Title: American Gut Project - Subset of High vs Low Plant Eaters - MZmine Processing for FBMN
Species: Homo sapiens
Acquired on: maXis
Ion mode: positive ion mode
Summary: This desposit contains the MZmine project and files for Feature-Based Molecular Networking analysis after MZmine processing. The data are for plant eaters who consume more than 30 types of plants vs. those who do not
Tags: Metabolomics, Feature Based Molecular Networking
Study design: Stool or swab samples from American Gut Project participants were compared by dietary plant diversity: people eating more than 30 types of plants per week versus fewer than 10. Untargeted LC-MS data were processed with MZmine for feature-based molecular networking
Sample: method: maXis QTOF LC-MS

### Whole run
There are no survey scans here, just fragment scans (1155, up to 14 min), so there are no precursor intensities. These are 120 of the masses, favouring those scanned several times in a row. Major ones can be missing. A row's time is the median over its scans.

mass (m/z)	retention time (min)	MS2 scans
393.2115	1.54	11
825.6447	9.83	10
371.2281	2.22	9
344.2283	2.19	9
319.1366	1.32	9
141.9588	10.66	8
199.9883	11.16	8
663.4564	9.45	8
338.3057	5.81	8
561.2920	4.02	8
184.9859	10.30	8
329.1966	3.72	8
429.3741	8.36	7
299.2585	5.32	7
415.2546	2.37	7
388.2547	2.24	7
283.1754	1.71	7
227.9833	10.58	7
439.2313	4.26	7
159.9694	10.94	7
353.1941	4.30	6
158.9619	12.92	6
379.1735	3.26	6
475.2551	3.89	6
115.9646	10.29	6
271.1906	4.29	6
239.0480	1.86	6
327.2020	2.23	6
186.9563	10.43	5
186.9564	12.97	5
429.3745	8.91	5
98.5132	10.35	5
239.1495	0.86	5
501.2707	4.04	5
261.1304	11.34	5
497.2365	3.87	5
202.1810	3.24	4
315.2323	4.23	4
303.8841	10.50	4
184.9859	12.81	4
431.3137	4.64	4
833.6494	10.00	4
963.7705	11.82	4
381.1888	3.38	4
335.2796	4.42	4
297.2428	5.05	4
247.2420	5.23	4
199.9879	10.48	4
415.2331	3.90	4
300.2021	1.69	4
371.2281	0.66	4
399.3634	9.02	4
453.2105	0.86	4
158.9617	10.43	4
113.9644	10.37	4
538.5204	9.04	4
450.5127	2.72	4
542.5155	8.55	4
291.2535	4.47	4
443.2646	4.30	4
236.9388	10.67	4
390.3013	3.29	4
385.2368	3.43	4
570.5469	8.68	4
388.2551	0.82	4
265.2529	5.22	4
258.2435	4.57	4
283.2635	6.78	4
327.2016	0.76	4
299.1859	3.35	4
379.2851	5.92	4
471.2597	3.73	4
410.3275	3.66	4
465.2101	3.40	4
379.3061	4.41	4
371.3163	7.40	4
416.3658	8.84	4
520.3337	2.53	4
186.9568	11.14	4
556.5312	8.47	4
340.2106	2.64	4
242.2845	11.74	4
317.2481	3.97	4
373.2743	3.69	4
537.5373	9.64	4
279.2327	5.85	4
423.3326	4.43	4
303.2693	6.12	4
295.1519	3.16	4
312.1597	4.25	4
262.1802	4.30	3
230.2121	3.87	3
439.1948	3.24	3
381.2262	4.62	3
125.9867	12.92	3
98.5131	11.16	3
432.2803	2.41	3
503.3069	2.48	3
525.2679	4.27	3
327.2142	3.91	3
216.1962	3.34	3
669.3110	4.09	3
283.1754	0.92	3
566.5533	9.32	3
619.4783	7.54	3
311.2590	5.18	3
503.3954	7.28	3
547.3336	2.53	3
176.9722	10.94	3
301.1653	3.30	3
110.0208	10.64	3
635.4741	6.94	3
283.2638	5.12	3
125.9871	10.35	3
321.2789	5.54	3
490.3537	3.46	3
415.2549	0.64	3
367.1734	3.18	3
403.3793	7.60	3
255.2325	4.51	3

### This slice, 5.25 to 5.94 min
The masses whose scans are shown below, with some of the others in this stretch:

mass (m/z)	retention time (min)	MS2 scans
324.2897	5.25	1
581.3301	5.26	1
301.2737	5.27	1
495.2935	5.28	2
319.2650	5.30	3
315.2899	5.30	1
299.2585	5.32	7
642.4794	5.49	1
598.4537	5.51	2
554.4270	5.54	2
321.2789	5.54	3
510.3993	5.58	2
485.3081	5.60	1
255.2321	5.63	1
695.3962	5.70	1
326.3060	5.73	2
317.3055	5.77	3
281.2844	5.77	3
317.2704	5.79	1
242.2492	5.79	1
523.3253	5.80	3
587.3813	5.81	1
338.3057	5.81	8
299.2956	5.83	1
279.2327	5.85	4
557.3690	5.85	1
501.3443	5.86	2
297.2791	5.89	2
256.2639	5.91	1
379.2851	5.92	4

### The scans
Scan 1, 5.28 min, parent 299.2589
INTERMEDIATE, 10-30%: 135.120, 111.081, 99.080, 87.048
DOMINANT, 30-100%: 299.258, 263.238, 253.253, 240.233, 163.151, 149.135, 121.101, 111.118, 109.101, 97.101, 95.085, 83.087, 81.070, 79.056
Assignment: Ion formula C18H35O3+; adduct and structure open.

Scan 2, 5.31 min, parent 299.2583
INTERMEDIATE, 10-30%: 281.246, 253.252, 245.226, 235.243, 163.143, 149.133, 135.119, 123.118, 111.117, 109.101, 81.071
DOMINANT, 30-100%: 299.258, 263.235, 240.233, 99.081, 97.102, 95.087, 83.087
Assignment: Ion formula C18H35O3+; adduct and structure open.

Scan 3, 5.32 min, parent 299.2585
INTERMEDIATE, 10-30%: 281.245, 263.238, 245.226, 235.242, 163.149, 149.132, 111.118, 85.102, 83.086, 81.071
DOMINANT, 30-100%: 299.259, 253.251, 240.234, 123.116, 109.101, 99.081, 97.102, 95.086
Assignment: Ion formula C18H35O3+; adduct and structure open. This scan alone may not settle the call. Estimated probability 0.97.
Annotated peaks: 81.071 = C6H9+ | 83.086 = C6H11+ | 85.102 = C6H13+ | 95.086 = C7H11+ | 97.102 = C7H13+ | 99.081 = C6H11O+ | 109.101 = C8H13+ | 111.118 = C8H15+ | 149.132 = C11H17+ | 163.149 = C12H19+ | 245.226 = C18H29+ | 263.238 = C18H31O+ | 299.259 = precursor

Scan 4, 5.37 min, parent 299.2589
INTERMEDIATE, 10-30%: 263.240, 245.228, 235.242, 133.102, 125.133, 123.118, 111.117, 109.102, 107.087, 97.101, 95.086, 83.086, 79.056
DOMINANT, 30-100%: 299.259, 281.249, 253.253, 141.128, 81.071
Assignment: Ion formula C18H35O3+; adduct and structure open. Estimated probability 1.00.
Annotated peaks: 81.071 = C6H9+ | 83.086 = C6H11+ | 95.086 = C7H11+ | 97.101 = C7H13+ | 107.087 = C8H11+ | 109.102 = C8H13+ | 111.117 = C8H15+ | 123.118 = C9H15+ | 125.133 = C9H17+ | 133.102 = C10H13+ | 141.128 = C9H17O+ | 235.242 = C17H31+ | 245.228 = C18H29+ | 253.253 = C17H33O+ | 281.249 = C18H33O2+ | 299.259 = precursor

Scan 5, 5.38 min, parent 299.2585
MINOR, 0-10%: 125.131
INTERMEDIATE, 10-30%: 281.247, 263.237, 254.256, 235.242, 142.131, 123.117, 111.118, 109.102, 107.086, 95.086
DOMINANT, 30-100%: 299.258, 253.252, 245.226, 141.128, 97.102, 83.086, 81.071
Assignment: Ion formula C18H35O3+; adduct and structure open. Estimated probability 1.00. Class: Fatty Acyls.
Annotated peaks: 81.071 = C6H9+ | 83.086 = C6H11+ | 95.086 = C7H11+ | 97.102 = C7H13+ | 107.086 = C8H11+ | 109.102 = C8H13+ | 111.118 = C8H15+ | 123.117 = C9H15+ | 141.128 = C9H17O+ | 235.242 = C17H31+ | 253.252 = C17H33O+ | 263.237 = C18H31O+ | 281.247 = C18H33O2+ | 299.258 = precursor

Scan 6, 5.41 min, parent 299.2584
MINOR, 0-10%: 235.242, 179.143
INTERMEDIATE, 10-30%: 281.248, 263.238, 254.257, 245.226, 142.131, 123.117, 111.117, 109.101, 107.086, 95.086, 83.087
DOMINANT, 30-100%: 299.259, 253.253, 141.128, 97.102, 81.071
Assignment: Ion formula C18H35O3+; adduct and structure open. Estimated probability 1.00. Class: Fatty Acyls.
Annotated peaks: 81.071 = C6H9+ | 83.087 = C6H11+ | 95.086 = C7H11+ | 97.102 = C7H13+ | 107.086 = C8H11+ | 109.101 = C8H13+ | 111.117 = C8H15+ | 123.117 = C9H15+ | 141.128 = C9H17O+ | 235.242 = C17H31+ | 245.226 = C18H29+ | 253.253 = C17H33O+ | 263.238 = C18H31O+ | 281.248 = C18H33O2+ | 299.259 = precursor

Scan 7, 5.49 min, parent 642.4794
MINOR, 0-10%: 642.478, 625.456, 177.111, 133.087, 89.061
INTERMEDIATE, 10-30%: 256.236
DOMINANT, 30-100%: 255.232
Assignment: [M+NH4]+ of C32H64O11; probably CCCCCCCCCCCCCC(=O)OCCOCCOCCOCCOCCOCCOCCOCCOCCO or a near isomer. Estimated probability 0.73. Class: Fatty Acyls.
Annotated peaks: 133.087 = C6H13O3+ | 255.232 = C16H31O2+ | 625.456 = C32H65O11+ | 642.478 = precursor

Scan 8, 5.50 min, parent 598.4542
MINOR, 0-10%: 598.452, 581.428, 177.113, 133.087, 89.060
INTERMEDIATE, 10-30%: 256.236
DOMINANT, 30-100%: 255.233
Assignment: [M+NH4]+ of C30H60O10; probably CCCCCCCCCCCCCC(=O)OCCOCCOCCOCCOCCOCCOCCOCCO or a near isomer. Estimated probability 0.74. Class: Fatty Acyls.
Annotated peaks: 255.233 = C16H31O2+ | 581.428 = C30H61O10+ | 598.452 = precursor

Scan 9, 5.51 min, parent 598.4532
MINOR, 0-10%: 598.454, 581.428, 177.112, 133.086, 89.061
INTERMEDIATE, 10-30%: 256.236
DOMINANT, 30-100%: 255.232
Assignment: [M+NH4]+ of C30H60O10; probably CCCCCCCCCCCCCC(=O)OCCOCCOCCOCCOCCOCCOCCOCCO or a near isomer. Estimated probability 0.74. Class: Fatty Acyls.
Annotated peaks: 89.061 = C4H9O2+ | 133.086 = C6H13O3+ | 255.232 = C16H31O2+ | 581.428 = C30H61O10+ | 598.454 = precursor

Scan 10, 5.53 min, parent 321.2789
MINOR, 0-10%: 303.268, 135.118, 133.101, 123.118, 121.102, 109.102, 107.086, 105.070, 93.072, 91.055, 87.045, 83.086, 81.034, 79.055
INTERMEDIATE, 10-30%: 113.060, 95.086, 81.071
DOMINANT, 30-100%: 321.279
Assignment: Ion formula C21H37O2+; adduct and structure open. Estimated probability 1.00.
Annotated peaks: 79.055 = C6H7+ | 81.034 = C5H5O+ | 81.071 = C6H9+ | 83.086 = C6H11+ | 87.045 = C4H7O2+ | 91.055 = C7H7+ | 95.086 = C7H11+ | 105.070 = C8H9+ | 107.086 = C8H11+ | 109.102 = C8H13+ | 113.060 = C6H9O2+ | 121.102 = C9H13+ | 123.118 = C9H15+ | 303.268 = C21H35O+ | 321.279 = precursor

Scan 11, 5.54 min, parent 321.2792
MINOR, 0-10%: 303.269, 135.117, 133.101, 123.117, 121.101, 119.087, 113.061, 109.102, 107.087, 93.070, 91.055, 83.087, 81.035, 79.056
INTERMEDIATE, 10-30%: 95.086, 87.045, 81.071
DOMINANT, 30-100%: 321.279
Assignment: Ion formula C21H37O2+; adduct and structure open. Estimated probability 1.00.
Annotated peaks: 81.035 = C5H5O+ | 81.071 = C6H9+ | 83.087 = C6H11+ | 87.045 = C4H7O2+ | 91.055 = C7H7+ | 93.070 = C7H9+ | 95.086 = C7H11+ | 107.087 = C8H11+ | 109.102 = C8H13+ | 113.061 = C6H9O2+ | 119.087 = C9H11+ | 121.101 = C9H13+ | 123.117 = C9H15+ | 133.101 = C10H13+ | 135.117 = C10H15+ | 303.269 = C21H35O+ | 321.279 = precursor

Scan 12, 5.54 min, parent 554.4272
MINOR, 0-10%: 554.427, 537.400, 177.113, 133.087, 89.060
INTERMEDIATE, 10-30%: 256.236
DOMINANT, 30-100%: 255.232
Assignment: [M+NH4]+ of C28H56O9; probably CCCCCCCCCCCCCC(=O)OCCOCCOCCOCCOCCOCCOCCO or a near isomer. Estimated probability 0.74. Class: Fatty Acyls.
Annotated peaks: 255.232 = C16H31O2+ | 554.427 = precursor

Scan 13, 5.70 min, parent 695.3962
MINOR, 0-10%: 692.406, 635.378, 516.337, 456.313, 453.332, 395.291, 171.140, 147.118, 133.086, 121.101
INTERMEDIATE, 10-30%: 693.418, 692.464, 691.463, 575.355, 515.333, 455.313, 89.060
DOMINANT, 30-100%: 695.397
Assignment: Neutral losses: C2H4O2 to 635.378, C6H12O6 to 515.333. By mass alone: 133.086 C6H13O3+, 121.101 C9H13+, 89.060 C4H9O2+. Often a marker: 133.086 (polyethylene glycol unit), 89.060 (polyethylene glycol unit); isomers are possible.

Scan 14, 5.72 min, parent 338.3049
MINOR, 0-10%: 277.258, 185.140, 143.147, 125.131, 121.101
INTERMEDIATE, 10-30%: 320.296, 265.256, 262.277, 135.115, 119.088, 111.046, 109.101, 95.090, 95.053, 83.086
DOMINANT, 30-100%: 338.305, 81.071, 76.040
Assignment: Ion formula C21H40NO2+; adduct and structure open.

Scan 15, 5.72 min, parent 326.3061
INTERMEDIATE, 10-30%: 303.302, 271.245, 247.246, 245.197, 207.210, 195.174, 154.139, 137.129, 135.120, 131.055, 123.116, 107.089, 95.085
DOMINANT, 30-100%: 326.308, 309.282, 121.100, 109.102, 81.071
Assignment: Ion formula C20H40NO2+; adduct and structure open.

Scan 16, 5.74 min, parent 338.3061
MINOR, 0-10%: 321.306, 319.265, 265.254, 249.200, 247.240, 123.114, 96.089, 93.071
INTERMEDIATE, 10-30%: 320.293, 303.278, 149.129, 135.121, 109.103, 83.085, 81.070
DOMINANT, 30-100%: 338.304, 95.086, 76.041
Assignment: By mass alone: 95.086 C7H11+, 83.085 C6H11+, 81.070 C6H9+.

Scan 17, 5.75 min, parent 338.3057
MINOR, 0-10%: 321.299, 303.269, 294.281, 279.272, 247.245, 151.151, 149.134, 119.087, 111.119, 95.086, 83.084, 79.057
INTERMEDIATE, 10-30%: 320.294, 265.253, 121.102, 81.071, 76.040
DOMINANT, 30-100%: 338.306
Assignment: Ion formula C21H40NO2+; adduct and structure open.

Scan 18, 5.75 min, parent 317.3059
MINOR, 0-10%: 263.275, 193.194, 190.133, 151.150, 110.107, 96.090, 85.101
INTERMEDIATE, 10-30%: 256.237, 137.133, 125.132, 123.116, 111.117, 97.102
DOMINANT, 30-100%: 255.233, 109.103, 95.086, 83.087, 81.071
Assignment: Ion formula probably C19H41O3+. Another ion of the same compound would help confirm this. Estimated probability 0.76.
Annotated peaks: 81.071 = C6H9+ | 85.101 = C6H13+ | 95.086 = C7H11+ | 97.102 = C7H13+ | 111.117 = C8H15+ | 137.133 = C10H17+ | 151.150 = C11H19+ | 255.233 = C16H31O2+ | 263.275 = C19H35+

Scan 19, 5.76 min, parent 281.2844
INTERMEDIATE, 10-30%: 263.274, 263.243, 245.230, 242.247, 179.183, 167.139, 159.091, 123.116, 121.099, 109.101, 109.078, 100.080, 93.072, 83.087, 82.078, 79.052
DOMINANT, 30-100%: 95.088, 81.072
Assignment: Ion formula probably C19H37O+. Much of the strong signal is not assigned to this ion.

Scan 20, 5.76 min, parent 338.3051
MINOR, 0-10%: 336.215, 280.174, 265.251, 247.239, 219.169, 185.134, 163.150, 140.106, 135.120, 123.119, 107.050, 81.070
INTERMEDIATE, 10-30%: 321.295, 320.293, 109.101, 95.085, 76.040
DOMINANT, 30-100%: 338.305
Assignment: Ion formula probably C21H40NO2+.

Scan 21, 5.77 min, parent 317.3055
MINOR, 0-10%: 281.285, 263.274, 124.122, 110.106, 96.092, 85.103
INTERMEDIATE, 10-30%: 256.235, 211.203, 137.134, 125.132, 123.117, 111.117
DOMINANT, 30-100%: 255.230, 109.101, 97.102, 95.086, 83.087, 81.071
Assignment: Ion formula probably C19H41O3+. Another ion of the same compound would help confirm this. Estimated probability 0.83.
Annotated peaks: 81.071 = C6H9+ | 83.087 = C6H11+ | 95.086 = C7H11+ | 97.102 = C7H13+ | 109.101 = C8H13+ | 111.117 = C8H15+ | 123.117 = C9H15+ | 263.274 = C19H35+ | 281.285 = C19H37O+

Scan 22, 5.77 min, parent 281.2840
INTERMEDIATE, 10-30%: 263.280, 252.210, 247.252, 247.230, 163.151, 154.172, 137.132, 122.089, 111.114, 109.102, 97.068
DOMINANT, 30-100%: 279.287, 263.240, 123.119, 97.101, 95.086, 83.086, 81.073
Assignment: Ion formula probably C19H37O+. Much of the strong signal is not assigned to this ion.

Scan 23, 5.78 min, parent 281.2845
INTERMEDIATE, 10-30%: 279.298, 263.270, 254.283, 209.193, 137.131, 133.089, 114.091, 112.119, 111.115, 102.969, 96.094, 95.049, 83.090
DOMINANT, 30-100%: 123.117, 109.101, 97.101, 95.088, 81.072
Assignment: Ion formula probably C19H37O+. This scan alone may not settle the call.

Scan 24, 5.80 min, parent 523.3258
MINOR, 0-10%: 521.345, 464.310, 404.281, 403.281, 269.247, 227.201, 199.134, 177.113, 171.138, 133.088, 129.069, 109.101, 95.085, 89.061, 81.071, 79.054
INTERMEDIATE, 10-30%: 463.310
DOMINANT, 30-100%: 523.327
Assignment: Ion formula probably C27H48NaO8+.

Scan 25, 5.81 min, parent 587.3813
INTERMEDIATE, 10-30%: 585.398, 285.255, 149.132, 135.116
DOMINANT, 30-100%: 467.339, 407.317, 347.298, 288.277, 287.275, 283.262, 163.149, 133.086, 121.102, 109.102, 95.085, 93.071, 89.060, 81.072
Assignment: Neutral losses: C6H12O6 to 407.317. By mass alone: 163.149 C12H19+, 121.102 C9H13+, 109.102 C8H13+, 93.071 C7H9+, 89.060 C4H9O2+. Often a marker: 89.060 (polyethylene glycol unit); isomers are possible.

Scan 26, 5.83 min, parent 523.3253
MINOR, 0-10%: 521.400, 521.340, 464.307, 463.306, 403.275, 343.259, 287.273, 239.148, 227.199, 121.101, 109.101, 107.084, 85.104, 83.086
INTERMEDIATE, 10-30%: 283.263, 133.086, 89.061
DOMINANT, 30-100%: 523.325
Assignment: Ion formula probably C27H48NaO8+. This scan alone may not settle the call. Estimated probability 0.71.
Ranked candidates for C27H48O8 [M+Na]+: 2,3-diacetyloxypropyl 12-acetyloxyoctadecanoate, CCCCCCC(CCCCCCCCCCC(=O)OCC(COC(C)=O)OC(C)=O)OC(C)=O 25% | CCCCCCCC(CCCCCCCCCC(=O)OCC(COC(C)=O)OC(C)=O)OC(C)=O 3% | not listed 72%
Annotated peaks: 83.086 = C6H11+ | 109.101 = C8H13+ | 121.101 = C9H13+ | 283.263 = C18H35O2+ | 463.306 = C25H44NaO6+ | 523.325 = precursor

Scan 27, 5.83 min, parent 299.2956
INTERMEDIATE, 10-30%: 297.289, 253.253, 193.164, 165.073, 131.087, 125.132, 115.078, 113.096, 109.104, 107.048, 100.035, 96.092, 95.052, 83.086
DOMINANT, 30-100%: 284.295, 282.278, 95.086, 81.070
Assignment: Ion formula probably C19H39O2+. Much of the strong signal is not assigned to this ion.

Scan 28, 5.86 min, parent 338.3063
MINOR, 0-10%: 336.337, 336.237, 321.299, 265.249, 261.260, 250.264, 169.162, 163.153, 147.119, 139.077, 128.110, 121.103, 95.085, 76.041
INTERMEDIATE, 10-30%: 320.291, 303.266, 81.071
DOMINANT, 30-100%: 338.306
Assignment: Ion formula probably C21H40NO2+.

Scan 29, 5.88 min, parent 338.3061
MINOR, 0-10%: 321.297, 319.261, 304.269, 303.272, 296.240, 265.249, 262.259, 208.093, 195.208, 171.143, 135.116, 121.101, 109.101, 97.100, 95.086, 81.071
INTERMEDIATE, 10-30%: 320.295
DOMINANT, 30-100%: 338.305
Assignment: Ion formula C21H40NO2+; adduct and structure open.

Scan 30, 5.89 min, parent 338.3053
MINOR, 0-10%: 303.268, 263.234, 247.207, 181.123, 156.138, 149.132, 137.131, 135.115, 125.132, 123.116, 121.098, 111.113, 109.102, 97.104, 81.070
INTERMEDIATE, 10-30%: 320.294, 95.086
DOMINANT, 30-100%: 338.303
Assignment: Neutral losses: H2O + NH3 to 303.268. By mass alone: 95.086 C7H11+, 81.070 C6H9+.

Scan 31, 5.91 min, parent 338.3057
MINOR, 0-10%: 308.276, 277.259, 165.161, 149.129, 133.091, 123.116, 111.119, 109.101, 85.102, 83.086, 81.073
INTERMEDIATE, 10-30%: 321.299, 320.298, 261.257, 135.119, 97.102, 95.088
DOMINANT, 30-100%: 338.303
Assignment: By mass alone: 97.102 C7H13+, 83.086 C6H11+.

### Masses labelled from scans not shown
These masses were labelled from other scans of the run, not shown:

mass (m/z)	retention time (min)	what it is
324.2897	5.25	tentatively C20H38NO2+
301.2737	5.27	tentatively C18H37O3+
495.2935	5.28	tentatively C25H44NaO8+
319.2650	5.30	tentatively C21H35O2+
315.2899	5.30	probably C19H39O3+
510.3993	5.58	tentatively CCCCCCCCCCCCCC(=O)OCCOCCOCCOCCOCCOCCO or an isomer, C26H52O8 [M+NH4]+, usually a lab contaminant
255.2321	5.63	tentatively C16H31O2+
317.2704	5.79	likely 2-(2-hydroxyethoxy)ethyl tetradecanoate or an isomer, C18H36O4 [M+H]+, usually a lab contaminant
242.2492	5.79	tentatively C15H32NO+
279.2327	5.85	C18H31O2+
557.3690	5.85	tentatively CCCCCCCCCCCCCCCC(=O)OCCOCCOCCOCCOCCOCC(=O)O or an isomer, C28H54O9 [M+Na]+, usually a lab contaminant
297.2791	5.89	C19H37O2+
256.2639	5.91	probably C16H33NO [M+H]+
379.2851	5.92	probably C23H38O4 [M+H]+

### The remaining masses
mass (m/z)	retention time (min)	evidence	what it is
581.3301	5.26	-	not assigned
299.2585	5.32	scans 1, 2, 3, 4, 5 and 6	probably C18H35O3+
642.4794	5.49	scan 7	likely CCCCCCCCCCCCCC(=O)OCCOCCOCCOCCOCCOCCOCCOCCOCCO or an isomer, C32H64O11 [M+NH4]+, usually a lab contaminant
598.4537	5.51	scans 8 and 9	likely CCCCCCCCCCCCCC(=O)OCCOCCOCCOCCOCCOCCOCCOCCO or an isomer, C30H60O10 [M+NH4]+, usually a lab contaminant
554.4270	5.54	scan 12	likely CCCCCCCCCCCCCC(=O)OCCOCCOCCOCCOCCOCCOCCO or an isomer, C28H56O9 [M+NH4]+, usually a lab contaminant
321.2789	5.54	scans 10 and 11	C21H37O2+
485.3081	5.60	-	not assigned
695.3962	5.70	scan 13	not assigned
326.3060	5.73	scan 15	probably C20H40NO2+
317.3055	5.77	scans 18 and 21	tentatively C19H41O3+
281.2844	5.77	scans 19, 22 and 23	tentatively C19H37O+ (the spectrum may be mixed)
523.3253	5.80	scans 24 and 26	tentatively C27H48NaO8+
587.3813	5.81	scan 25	not assigned
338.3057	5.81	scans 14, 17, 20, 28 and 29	probably C21H40NO2+
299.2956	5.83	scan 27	tentatively C19H39O2+ (the spectrum may be mixed)
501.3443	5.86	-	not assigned